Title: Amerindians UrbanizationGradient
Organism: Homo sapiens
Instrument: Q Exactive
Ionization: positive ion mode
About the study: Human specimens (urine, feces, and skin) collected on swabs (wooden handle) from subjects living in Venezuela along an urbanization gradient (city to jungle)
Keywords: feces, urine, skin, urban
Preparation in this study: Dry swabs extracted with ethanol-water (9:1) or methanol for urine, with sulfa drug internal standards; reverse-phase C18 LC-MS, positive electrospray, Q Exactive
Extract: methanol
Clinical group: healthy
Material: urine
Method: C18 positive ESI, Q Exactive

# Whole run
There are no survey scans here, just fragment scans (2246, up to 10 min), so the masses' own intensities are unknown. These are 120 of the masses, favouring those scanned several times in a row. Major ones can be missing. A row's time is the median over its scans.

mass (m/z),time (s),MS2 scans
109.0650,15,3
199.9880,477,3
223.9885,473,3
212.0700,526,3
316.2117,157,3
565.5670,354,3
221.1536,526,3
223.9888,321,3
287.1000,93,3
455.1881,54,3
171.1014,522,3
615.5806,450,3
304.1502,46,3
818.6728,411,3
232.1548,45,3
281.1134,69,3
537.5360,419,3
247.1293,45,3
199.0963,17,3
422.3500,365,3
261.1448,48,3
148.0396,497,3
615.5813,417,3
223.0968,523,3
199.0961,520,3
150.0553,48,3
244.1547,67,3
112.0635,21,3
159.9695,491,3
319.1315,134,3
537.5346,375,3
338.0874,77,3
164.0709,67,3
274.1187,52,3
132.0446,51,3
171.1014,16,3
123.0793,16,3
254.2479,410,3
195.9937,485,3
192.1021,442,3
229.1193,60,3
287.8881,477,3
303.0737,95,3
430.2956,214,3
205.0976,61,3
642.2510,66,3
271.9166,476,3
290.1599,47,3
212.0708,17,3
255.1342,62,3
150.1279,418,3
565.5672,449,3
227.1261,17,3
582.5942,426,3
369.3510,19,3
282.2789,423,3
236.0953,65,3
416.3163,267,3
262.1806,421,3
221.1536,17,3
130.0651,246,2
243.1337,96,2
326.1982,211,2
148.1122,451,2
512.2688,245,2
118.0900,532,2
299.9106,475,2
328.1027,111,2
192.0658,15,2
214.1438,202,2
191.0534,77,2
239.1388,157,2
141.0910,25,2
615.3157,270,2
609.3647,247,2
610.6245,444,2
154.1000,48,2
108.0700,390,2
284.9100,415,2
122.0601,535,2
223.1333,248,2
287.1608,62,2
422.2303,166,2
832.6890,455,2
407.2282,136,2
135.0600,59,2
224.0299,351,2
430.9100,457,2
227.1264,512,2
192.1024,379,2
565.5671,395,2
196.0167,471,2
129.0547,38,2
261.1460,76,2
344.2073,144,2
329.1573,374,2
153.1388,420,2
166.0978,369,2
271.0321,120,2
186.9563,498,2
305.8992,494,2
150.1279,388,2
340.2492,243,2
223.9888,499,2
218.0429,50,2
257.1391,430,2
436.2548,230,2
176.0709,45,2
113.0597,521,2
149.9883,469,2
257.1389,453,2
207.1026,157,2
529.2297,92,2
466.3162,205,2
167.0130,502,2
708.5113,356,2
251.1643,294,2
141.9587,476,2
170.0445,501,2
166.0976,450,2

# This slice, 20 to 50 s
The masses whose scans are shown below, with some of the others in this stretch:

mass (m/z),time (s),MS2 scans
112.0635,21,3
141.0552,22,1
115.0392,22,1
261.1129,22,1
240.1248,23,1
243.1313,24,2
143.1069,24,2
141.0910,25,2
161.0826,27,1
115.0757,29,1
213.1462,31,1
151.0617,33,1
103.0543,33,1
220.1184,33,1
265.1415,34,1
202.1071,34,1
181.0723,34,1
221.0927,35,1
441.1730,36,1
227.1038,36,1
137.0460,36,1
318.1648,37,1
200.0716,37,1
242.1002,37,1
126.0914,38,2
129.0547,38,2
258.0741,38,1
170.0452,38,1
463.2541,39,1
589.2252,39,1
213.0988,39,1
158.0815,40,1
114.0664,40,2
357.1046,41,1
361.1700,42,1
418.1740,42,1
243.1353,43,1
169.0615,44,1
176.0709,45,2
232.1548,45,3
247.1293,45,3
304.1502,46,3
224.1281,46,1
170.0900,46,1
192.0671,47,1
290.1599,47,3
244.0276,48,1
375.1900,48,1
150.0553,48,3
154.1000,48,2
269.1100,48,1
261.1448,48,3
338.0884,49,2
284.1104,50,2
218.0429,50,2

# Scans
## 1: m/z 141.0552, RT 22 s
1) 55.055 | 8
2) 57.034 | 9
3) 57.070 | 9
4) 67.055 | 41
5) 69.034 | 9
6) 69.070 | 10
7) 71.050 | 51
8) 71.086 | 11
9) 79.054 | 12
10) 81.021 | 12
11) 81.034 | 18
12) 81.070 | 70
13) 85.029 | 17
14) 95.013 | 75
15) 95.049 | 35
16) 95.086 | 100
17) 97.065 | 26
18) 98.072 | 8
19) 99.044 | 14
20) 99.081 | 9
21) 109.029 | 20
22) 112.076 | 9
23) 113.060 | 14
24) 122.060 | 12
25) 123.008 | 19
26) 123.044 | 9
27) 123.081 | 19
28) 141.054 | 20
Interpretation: C7H9O3+; most likely C7H8O3 as [M+H]+. No structure assigned.
Assigned peaks:
- m/z 55.055 C4H7+
- m/z 57.034 C3H5O+
- m/z 57.070 C4H9+
- m/z 67.055 C5H7+
- m/z 69.034 C4H5O+
- m/z 69.070 C5H9+
- m/z 71.050 C4H7O+
- m/z 79.054 C6H7+
- m/z 81.034 C5H5O+
- m/z 85.029 C4H5O2+
- m/z 95.013 C5H3O2+
- m/z 95.049 C6H7O+
- m/z 97.065 C6H9O+
- m/z 99.044 C5H7O2+
- m/z 109.029 C6H5O2+
- m/z 113.060 C6H9O2+
- m/z 123.044 C7H7O2+
- m/z 141.054 C7H9O3+ (precursor)
Candidates for C7H8O3 [M+H]+, with the chance of each:
- 2-Methoxyhydroquinone, COc1cc(O)ccc1O: 22%
- Gentisyl alcohol, OCc1cc(O)ccc1O: 6%
- 2-methoxyresorcinol, COc1c(O)cccc1O: 4%
- 4-methoxybenzene-1,3-diol, COc1ccc(O)cc1O: 4%
- something else: 64%

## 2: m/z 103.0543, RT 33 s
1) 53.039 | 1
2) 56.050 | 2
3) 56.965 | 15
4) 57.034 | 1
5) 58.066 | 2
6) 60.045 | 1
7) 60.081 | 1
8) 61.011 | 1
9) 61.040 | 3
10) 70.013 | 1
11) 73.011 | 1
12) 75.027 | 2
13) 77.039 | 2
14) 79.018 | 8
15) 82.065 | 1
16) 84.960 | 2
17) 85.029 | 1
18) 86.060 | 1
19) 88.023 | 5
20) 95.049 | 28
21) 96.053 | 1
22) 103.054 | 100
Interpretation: The ion is C8H7+. Another ion of the same compound would help confirm this.

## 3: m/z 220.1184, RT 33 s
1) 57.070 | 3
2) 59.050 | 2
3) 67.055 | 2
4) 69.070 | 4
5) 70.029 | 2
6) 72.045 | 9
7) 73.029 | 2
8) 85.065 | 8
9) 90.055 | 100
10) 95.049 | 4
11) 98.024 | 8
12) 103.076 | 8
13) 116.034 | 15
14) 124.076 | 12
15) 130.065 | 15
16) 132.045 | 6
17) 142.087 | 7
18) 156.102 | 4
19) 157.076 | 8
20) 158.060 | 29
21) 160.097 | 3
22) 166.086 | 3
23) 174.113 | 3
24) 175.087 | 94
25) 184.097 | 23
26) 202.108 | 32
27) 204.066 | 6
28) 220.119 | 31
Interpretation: pantothenic acid, CC(C)(CO)C(O)C(=O)NCCC(=O)O; C9H17NO5, [M+H]+. No standard was run.
Assigned peaks:
- m/z 69.070 C5H9+
- m/z 72.045 C3H6NO+
- m/z 85.065 C5H9O+
- m/z 90.055 C3H8NO2+
- m/z 95.049 C6H7O+
- m/z 98.024 C4H4NO2+
- m/z 103.076 C5H11O2+ (*C(O)C(C)(C)CO)
- m/z 116.034 C4H6NO3+ (*C(=O)NCCC(=O)O)
- m/z 124.076 C7H10NO+
- m/z 130.065 C9H8N+
- m/z 132.045 C8H6NO+
- m/z 142.087 C7H12NO2+
- m/z 156.102 C8H14NO2+
- m/z 184.097 C9H14NO3+
- m/z 202.108 C9H16NO4+
- m/z 220.119 C9H18NO5+ (precursor)
Candidates for C9H17NO5 [M+H]+, with the chance of each:
- pantothenic acid, CC(C)(CO)C(O)C(=O)NCCC(=O)O: 95%
- something else: 5%

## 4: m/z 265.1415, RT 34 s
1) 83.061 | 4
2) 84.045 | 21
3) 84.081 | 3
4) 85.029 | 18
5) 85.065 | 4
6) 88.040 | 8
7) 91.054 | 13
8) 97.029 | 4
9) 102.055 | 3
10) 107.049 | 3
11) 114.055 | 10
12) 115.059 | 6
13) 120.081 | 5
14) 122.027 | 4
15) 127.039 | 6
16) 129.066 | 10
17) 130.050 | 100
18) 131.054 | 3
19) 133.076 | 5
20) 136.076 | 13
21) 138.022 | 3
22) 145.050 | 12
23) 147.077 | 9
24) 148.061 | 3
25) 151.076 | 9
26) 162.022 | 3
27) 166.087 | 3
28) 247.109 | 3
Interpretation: Best ion formula, uncertain: C13H22NaO4+. Another ion of the same compound would help confirm this. Some main peaks are unassigned, so the spectrum may be mixed.

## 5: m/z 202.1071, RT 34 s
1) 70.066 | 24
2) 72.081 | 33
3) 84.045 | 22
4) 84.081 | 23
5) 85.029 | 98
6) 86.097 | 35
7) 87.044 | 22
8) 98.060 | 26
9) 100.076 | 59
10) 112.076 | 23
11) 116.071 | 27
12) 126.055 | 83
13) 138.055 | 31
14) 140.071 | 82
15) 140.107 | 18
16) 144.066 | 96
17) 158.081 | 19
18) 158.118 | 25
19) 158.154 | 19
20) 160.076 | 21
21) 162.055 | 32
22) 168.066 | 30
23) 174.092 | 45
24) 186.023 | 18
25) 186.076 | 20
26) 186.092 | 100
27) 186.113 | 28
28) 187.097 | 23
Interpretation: Best ion formula, uncertain: C9H16NO4+. This scan alone may not settle the call.
Assigned peaks:
- m/z 70.066 C4H8N+
- m/z 72.081 C4H10N+
- m/z 84.045 C4H6NO+
- m/z 84.081 C5H10N+
- m/z 85.029 C4H5O2+
- m/z 86.097 C5H12N+
- m/z 87.044 C4H7O2+
- m/z 98.060 C5H8NO+
- m/z 100.076 C5H10NO+
- m/z 112.076 C6H10NO+
- m/z 116.071 C5H10NO2+
- m/z 126.055 C6H8NO2+
- m/z 138.055 C7H8NO2+
- m/z 140.071 C7H10NO2+
- m/z 140.107 C8H14NO+
- m/z 144.066 C6H10NO3+
- m/z 158.081 C7H12NO3+
- m/z 158.118 C8H16NO2+
- m/z 168.066 C8H10NO3+
- m/z 186.076 C8H12NO4+

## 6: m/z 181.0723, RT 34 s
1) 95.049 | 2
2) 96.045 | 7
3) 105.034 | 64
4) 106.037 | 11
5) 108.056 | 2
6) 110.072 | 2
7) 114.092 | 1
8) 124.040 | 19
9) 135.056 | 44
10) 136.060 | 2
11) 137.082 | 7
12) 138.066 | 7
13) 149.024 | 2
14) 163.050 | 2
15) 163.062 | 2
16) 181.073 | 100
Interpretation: The ion is C7H9N4O2+.

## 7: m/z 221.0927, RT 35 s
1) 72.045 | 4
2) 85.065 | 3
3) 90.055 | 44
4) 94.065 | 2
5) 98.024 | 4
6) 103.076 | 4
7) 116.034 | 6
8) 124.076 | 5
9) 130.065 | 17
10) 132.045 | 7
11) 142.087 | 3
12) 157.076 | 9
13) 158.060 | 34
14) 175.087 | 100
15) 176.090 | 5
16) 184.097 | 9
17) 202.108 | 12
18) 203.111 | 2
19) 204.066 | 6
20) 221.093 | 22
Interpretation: [M+H]+ of C11H12N2O3; best candidate, uncertain: Oxindolylalanine, NC(CC1C(=O)Nc2ccccc21)C(=O)O.
Assigned peaks:
- m/z 90.055 C3H8NO2+
- m/z 116.034 C4H6NO3+
- m/z 124.076 C7H10NO+
- m/z 130.065 C9H8N+
- m/z 132.045 C8H6NO+
- m/z 157.076 C10H9N2+
- m/z 158.060 C10H8NO+
- m/z 175.087 C10H11N2O+
- m/z 204.066 C11H10NO3+
- m/z 221.093 C11H13N2O3+ (precursor)
Candidates for C11H12N2O3 [M+H]+, with the chance of each:
- Oxindolylalanine, NC(CC1C(=O)Nc2ccccc21)C(=O)O: 56%
- 2-(3-amino-2-oxo-3,4-dihydro-1H-quinolin-4-yl)acetic acid, NC1C(=O)Nc2ccccc2C1CC(=O)O: 4%
- 2-amino-3-(3-hydroxyindol-3-yl)propanoic acid, NC(CC1(O)C=Nc2ccccc21)C(=O)O: 4%
- O=C(O)C1CC2(O)c3ccccc3NC2N1: 4%
- something else: 32%

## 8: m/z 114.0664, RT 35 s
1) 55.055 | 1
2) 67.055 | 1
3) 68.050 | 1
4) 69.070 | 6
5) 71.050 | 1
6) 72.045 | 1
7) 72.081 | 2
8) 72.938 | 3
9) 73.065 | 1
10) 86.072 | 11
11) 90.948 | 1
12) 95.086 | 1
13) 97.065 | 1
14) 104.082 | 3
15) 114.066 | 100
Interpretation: The ion is C4H8N3O+. This scan alone may not settle the call.

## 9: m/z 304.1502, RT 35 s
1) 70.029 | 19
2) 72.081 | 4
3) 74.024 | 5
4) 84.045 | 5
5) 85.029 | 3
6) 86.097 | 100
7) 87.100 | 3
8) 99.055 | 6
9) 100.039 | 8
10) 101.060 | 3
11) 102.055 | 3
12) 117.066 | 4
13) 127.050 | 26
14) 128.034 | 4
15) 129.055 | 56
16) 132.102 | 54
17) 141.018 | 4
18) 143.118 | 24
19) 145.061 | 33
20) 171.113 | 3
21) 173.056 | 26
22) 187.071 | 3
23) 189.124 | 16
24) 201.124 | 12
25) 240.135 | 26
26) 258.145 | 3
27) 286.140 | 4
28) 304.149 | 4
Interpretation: C12H22N3O6+; most likely C12H21N3O6 as [M+H]+. No structure assigned. This scan alone may not settle the call.
Assigned peaks:
- m/z 70.029 C3H4NO+
- m/z 72.081 C4H10N+
- m/z 74.024 C2H4NO2+
- m/z 84.045 C4H6NO+
- m/z 86.097 C5H12N+
- m/z 99.055 C4H7N2O+
- m/z 100.039 C4H6NO2+
- m/z 117.066 C4H9N2O2+
- m/z 127.050 C5H7N2O2+
- m/z 128.034 C5H6NO3+
- m/z 129.055 C6H9O3+
- m/z 132.102 C6H14NO2+
- m/z 141.018 C6H5O4+
- m/z 143.118 C7H15N2O+
- m/z 145.061 C5H9N2O3+
- m/z 173.056 C6H9N2O4+
- m/z 189.124 C8H17N2O3+
- m/z 201.124 C9H17N2O3+
- m/z 240.135 C11H18N3O3+
- m/z 304.149 C12H22N3O6+ (precursor)
Candidates for C12H21N3O6 [M+H]+, with the chance of each:
- Asp-Gly-Leu, CC(C)CC(NC(=O)CNC(=O)C(N)CC(=O)O)C(=O)O: 12%
- Asp-Gly-Ile, CCC(C)C(NC(=O)CNC(=O)C(N)CC(=O)O)C(=O)O: 7%
- something else: 81%

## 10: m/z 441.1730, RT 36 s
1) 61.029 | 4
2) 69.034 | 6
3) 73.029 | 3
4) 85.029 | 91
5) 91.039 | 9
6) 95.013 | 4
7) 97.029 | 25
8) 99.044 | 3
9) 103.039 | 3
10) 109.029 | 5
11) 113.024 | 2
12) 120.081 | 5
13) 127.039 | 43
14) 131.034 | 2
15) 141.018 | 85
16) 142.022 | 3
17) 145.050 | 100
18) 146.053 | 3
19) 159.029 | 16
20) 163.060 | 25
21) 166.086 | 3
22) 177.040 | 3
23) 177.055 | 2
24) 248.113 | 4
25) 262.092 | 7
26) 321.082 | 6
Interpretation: C16H29N2O12+; most likely C16H25NO12 as [M+NH4]+. No structure assigned.
Assigned peaks:
- m/z 61.029 C2H5O2+
- m/z 69.034 C4H5O+
- m/z 85.029 C4H5O2+
- m/z 91.039 C3H7O3+
- m/z 97.029 C5H5O2+
- m/z 109.029 C6H5O2+
- m/z 120.081 C8H10N+
- m/z 127.039 C6H7O3+
- m/z 141.018 C6H5O4+
- m/z 145.050 C6H9O4+
- m/z 159.029 C6H7O5+
- m/z 163.060 C6H11O5+
- m/z 262.092 C10H16NO7+
- m/z 321.082 C12H17O10+

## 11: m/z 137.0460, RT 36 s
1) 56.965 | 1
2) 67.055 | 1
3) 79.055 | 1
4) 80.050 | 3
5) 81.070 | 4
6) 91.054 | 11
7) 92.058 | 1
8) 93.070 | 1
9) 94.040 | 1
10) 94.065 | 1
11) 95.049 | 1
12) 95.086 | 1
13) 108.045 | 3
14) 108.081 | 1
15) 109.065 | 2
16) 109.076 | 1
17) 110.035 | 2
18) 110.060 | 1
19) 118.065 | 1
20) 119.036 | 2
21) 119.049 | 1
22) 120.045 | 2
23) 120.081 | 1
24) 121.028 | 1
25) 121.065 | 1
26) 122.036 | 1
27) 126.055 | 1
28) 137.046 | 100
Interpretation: C5H5N4O+; most likely C5H4N4O as [M+H]+. No structure assigned.

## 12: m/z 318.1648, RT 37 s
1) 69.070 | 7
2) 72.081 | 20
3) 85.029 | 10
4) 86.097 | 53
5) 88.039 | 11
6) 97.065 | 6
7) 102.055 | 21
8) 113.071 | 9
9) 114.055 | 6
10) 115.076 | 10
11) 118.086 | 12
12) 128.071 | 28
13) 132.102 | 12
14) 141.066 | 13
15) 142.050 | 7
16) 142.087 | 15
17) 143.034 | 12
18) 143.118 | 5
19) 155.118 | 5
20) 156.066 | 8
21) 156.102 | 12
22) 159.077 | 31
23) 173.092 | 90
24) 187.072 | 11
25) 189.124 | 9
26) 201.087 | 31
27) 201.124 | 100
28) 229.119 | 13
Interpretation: Best ion formula, uncertain: C13H24N3O6+. This scan alone may not settle the call.
Assigned peaks:
- m/z 69.070 C5H9+
- m/z 72.081 C4H10N+
- m/z 85.029 C4H5O2+
- m/z 86.097 C5H12N+
- m/z 88.039 C3H6NO2+
- m/z 97.065 C6H9O+
- m/z 102.055 C4H8NO2+
- m/z 113.071 C5H9N2O+
- m/z 114.055 C5H8NO2+
- m/z 115.076 C6H11O2+
- m/z 118.086 C5H12NO2+
- m/z 128.071 C6H10NO2+
- m/z 132.102 C6H14NO2+
- m/z 141.066 C6H9N2O2+
- m/z 142.050 C6H8NO3+
- m/z 142.087 C7H12NO2+
- m/z 143.034 C6H7O4+
- m/z 143.118 C7H15N2O+
- m/z 155.118 C8H15N2O+
- m/z 156.066 C7H10NO3+
- m/z 156.102 C8H14NO2+
- m/z 159.077 C6H11N2O3+
- m/z 173.092 C7H13N2O3+
- m/z 187.072 C7H11N2O4+
- m/z 189.124 C8H17N2O3+
- m/z 201.087 C8H13N2O4+
- m/z 201.124 C9H17N2O3+
- m/z 229.119 C10H17N2O4+

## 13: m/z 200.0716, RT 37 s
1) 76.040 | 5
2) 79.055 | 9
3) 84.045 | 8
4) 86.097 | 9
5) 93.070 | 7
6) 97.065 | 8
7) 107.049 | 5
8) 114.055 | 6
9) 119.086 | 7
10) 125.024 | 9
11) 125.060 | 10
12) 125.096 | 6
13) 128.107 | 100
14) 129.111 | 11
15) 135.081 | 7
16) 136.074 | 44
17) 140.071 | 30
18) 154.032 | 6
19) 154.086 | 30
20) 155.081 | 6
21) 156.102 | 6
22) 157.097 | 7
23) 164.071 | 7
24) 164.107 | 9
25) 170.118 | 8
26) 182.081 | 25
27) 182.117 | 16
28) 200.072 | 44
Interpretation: C7H15NNaO2S+; most likely C7H15NO2S as [M+Na]+. No structure assigned. Another ion of the same compound would help confirm this.
Assigned peaks:
- m/z 76.040 C2H6NO2+
- m/z 79.055 C6H7+
- m/z 84.045 C4H6NO+
- m/z 86.097 C5H12N+
- m/z 93.070 C7H9+
- m/z 97.065 C6H9O+
- m/z 107.049 C7H7O+
- m/z 114.055 C5H8NO2+
- m/z 128.107 C7H14NO+
- m/z 136.074 C6H11NNaO+
- m/z 200.072 C7H15NNaO2S+ (precursor)

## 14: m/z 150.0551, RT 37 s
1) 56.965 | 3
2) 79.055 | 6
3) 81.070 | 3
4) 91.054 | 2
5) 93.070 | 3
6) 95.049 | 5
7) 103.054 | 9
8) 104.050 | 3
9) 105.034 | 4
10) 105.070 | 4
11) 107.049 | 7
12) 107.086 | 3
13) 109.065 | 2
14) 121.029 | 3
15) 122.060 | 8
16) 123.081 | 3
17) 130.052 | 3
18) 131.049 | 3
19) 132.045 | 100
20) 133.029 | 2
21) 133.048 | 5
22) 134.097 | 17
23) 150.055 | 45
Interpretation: C8H8NO2+; most likely C8H7NO2 as [M+H]+. No structure assigned.
Assigned peaks:
- m/z 79.055 C6H7+
- m/z 95.049 C6H7O+
- m/z 105.034 C7H5O+
- m/z 107.049 C7H7O+
- m/z 122.060 C7H8NO+
- m/z 132.045 C8H6NO+
- m/z 150.055 C8H8NO2+ (precursor)

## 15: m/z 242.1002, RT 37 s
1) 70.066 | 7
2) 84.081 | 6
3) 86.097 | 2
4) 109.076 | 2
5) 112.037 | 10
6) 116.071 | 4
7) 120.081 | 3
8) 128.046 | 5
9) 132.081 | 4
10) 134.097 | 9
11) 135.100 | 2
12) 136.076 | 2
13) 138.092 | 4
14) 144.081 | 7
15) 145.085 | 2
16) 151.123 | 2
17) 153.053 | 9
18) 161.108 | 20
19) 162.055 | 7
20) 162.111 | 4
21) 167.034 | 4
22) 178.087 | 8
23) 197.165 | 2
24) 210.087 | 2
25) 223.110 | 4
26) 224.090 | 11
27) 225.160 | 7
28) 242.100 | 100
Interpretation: Comes out with scan 3, and the two masses fit one molecule, C9H17NO5, as [M+H]+ there and [M+Na]+ here. That would make the ion C9H17NNaO5+.

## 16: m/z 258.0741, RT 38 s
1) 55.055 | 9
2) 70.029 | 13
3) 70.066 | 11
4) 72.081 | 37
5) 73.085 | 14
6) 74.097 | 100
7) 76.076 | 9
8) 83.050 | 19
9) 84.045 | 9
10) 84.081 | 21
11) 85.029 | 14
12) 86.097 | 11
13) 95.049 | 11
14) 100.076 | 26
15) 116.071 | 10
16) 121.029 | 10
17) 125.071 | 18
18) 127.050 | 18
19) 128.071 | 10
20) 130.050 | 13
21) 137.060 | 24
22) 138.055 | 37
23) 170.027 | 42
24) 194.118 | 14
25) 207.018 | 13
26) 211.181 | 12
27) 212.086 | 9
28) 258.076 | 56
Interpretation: Comes out with scan 3, and together they fit one molecule, C9H17NO5, as [M+H]+ there and [M+K]+ here. Without that clue: Low-mass fragments fit 130.050 C5H8NO3+, 127.050 C5H7N2O2+, 116.071 C5H10NO2+, 86.097 C5H12N+, 85.029 C4H5O2+, 84.081 C5H10N+, 84.045 C4H6NO+, 83.050 C5H7O+, 76.076 C3H10NO+, 74.097 C4H12N+, 72.081 C4H10N+, 70.066 C4H8N+, 70.029 C3H4NO+, 55.055 C4H7+. Commonly read as 84.081 (lysine or pipecolate immonium), though other structures fit.

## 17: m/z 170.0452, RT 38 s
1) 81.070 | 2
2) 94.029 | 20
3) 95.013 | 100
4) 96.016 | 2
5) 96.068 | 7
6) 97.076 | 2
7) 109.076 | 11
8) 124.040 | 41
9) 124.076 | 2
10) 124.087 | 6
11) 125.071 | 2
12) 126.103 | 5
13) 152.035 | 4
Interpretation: Likely N-(2-furoyl)glycine, O=C(O)CNC(=O)c1ccco1 (C7H7NO4, [M+H]+). Likely class: Carboxylic acids and derivatives.
Assigned peaks:
- m/z 94.029 C5H4NO+
- m/z 95.013 C5H3O2+ (*C(=O)c1ccco1)
- m/z 124.040 C6H6NO2+
Candidates for C7H7NO4 [M+H]+, with the chance of each:
- N-(2-furoyl)glycine, O=C(O)CNC(=O)c1ccco1: 80%
- something else: 20%

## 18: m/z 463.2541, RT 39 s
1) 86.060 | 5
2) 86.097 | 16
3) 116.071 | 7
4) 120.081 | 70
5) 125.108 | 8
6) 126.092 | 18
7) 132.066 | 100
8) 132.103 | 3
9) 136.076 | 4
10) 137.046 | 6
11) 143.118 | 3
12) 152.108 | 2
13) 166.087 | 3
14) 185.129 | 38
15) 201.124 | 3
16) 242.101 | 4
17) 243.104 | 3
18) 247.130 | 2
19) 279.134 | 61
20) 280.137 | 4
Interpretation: Low-mass fragments fit 132.066 C5H10NO3+, 126.092 C7H12NO+, 125.108 C7H13N2+, 120.081 C8H10N+, 116.071 C5H10NO2+, 86.097 C5H12N+. Commonly read as 120.081 (phenylalanine immonium), 86.097 (leucine or isoleucine immonium), though other structures fit.

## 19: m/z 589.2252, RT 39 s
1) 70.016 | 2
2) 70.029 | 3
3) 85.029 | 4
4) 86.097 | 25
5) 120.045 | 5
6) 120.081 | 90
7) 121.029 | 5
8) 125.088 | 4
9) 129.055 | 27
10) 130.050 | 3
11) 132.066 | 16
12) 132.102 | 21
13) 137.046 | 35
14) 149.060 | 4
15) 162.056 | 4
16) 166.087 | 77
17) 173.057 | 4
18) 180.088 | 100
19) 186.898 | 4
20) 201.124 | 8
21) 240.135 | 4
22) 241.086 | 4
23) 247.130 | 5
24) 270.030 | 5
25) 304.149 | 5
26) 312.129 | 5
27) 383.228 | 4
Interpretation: Low-mass fragments fit 132.102 C6H14NO2+, 132.066 C5H10NO3+, 120.081 C8H10N+, 86.097 C5H12N+. Commonly read as 120.081 (phenylalanine immonium), 86.097 (leucine or isoleucine immonium), though other structures fit.

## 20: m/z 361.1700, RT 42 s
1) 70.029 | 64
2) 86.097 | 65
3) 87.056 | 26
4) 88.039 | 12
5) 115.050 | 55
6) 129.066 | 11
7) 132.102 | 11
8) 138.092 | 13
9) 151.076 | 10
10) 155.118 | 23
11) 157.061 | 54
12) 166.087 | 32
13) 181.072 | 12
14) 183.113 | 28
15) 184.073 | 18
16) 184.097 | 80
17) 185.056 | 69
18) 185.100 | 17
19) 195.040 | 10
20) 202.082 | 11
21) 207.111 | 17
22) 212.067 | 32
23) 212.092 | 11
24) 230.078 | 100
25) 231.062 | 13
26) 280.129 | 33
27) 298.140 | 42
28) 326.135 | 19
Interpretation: C14H25N4O7+; most likely C14H24N4O7 as [M+H]+. No structure assigned.
Assigned peaks:
- m/z 70.029 C3H4NO+
- m/z 86.097 C5H12N+
- m/z 87.056 C3H7N2O+
- m/z 88.039 C3H6NO2+
- m/z 115.050 C4H7N2O2+
- m/z 129.066 C5H9N2O2+
- m/z 132.102 C6H14NO2+
- m/z 138.092 C8H12NO+
- m/z 151.076 C9H11O2+
- m/z 155.118 C8H15N2O+
- m/z 157.061 C6H9N2O3+
- m/z 166.087 C9H12NO2+
- m/z 181.072 C7H9N4O2+
- m/z 183.113 C9H15N2O2+
- m/z 184.097 C9H14NO3+
- m/z 185.056 C7H9N2O4+
- m/z 195.040 C8H7N2O4+
- m/z 202.082 C7H12N3O4+
- m/z 212.067 C8H10N3O4+
- m/z 212.092 C10H14NO4+
- m/z 230.078 C8H12N3O5+
- m/z 231.062 C8H11N2O6+
- m/z 280.129 C13H18N3O4+
- m/z 298.140 C13H20N3O5+
- m/z 326.135 C14H20N3O6+

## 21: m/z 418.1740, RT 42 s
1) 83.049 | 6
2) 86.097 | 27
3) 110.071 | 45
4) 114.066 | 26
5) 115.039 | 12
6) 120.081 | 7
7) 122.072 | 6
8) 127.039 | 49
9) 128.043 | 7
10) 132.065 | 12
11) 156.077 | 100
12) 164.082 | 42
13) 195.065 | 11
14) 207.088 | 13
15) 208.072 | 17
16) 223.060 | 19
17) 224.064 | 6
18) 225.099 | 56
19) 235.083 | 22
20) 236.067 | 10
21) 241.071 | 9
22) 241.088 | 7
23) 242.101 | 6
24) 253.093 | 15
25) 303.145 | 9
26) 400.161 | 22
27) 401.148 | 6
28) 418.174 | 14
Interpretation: [M+H]+ of C19H23N5O6; a weak lead is NC(CC(=O)O)C(=O)NC(Cc1cnc[nH]1)C(=O)NC(Cc1ccccc1)C(=O)O or something close to it.
Assigned peaks:
- m/z 83.049 C5H7O+
- m/z 86.097 C5H12N+
- m/z 110.071 C5H8N3+
- m/z 114.066 C4H8N3O+
- m/z 115.039 C5H7O3+
- m/z 120.081 C8H10N+
- m/z 122.072 C6H8N3+
- m/z 127.039 C6H7O3+
- m/z 132.065 C5H10NO3+
- m/z 156.077 C6H10N3O2+
- m/z 164.082 C8H10N3O+
- m/z 195.065 C10H11O4+
- m/z 207.088 C9H11N4O2+
- m/z 208.072 C9H10N3O3+
- m/z 223.060 C11H11O5+
- m/z 225.099 C9H13N4O3+
- m/z 235.083 C10H11N4O3+
- m/z 236.067 C10H10N3O4+
- m/z 241.071 C11H13O6+
- m/z 253.093 C10H13N4O4+
- m/z 303.145 C15H19N4O3+
- m/z 400.161 C19H22N5O5+
- m/z 401.148 C19H21N4O6+
- m/z 418.174 C19H24N5O6+ (precursor)
Candidates for C19H23N5O6 [M+H]+, with the chance of each:
- NC(CC(=O)O)C(=O)NC(Cc1cnc[nH]1)C(=O)NC(Cc1ccccc1)C(=O)O: 26%
- something else: 74%

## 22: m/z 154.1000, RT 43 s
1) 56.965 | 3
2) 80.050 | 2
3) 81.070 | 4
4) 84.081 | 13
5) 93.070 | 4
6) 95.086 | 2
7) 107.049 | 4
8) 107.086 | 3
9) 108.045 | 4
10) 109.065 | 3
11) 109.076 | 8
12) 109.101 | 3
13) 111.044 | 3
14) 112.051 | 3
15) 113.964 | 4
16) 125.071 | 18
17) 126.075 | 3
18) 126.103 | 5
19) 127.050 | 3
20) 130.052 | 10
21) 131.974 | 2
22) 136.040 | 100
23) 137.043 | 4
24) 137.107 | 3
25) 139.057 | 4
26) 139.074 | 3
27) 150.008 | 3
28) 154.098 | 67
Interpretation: C7H12N3O+; most likely C7H11N3O as [M+H]+. No structure assigned. Some main peaks are unassigned, so the spectrum may be mixed.

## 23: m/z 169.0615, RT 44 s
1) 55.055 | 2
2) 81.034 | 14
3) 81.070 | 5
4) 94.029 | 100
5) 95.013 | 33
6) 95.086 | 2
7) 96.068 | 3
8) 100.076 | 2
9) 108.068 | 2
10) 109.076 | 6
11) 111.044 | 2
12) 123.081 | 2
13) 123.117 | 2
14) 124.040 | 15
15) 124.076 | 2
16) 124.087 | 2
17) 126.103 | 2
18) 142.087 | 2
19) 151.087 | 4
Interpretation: C7H9N2O3+; most likely C7H8N2O3 as [M+H]+. No structure assigned.
Assigned peaks:
- m/z 81.034 C5H5O+
- m/z 81.070 C6H9+
- m/z 94.029 C5H4NO+
- m/z 95.013 C5H3O2+
- m/z 124.040 C6H6NO2+
Candidates for C7H8N2O3 [M+H]+, with the chance of each:
- 2-(1H-pyrrole-2-carbonylamino)acetic acid, O=C(O)CNC(=O)c1ccc[nH]1: 20%
- something else: 80%

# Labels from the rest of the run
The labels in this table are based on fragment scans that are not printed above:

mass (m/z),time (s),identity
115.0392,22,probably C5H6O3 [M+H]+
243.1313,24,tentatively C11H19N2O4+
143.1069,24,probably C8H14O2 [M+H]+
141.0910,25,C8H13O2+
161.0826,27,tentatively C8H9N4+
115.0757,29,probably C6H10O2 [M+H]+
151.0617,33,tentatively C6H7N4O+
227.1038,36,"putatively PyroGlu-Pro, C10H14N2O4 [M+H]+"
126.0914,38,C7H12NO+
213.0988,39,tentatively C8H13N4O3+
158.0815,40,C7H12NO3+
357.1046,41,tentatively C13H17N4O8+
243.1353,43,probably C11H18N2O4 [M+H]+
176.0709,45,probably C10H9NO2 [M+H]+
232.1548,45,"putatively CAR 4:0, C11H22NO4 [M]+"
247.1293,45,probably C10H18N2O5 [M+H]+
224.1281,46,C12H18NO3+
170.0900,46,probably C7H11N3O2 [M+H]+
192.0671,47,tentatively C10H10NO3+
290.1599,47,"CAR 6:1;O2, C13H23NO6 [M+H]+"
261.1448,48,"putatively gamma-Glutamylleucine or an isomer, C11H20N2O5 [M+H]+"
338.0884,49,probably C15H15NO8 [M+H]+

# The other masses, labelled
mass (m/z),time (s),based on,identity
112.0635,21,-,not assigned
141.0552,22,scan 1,probably C7H8O3 [M+H]+
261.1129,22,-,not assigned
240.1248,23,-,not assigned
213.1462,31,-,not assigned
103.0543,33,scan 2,probably C8H7+
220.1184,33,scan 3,"pantothenic acid, C9H17NO5 [M+H]+"
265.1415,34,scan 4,tentatively C13H22NaO4+ (the spectrum may be mixed)
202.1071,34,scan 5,tentatively C9H16NO4+
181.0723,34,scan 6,probably C7H9N4O2+
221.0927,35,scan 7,"tentatively Oxindolylalanine, C11H12N2O3 [M+H]+"
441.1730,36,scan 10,probably C16H25NO12 [M+NH4]+
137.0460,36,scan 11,probably C5H4N4O [M+H]+
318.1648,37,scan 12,tentatively C13H24N3O6+
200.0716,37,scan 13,probably C7H15NO2S [M+Na]+
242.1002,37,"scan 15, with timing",probably [M+Na]+ of the molecule that gives 220.1184 (pantothenic acid)
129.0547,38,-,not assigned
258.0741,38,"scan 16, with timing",probably [M+K]+ of the molecule that gives 220.1184 (pantothenic acid)
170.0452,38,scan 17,"likely N-(2-furoyl)glycine, C7H7NO4 [M+H]+"
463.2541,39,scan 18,not assigned
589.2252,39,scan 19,not assigned
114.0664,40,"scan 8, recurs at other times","probably C4H8N3O+ (perhaps background, or a peak's tail)"
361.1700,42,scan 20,probably C14H24N4O7 [M+H]+
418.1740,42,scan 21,"tentatively NC(CC(=O)O)C(=O)NC(Cc1cnc[nH]1)C(=O)NC(Cc1ccccc1)C(=O)O or an isomer, C19H23N5O6 [M+H]+"
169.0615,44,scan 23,probably C7H8N2O3 [M+H]+
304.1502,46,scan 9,probably C12H21N3O6 [M+H]+
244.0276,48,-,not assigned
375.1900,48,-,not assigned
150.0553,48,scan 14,probably C8H7NO2 [M+H]+
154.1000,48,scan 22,probably C7H11N3O [M+H]+ (the spectrum may be mixed)
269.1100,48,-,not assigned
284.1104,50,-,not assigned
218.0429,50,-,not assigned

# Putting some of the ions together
- At 33 s, 3 masses probably come from one molecule, pantothenic acid (C9H17NO5): 220.1184 [M+H]+, 242.1002 [M+Na]+ and 258.0741 [M+K]+.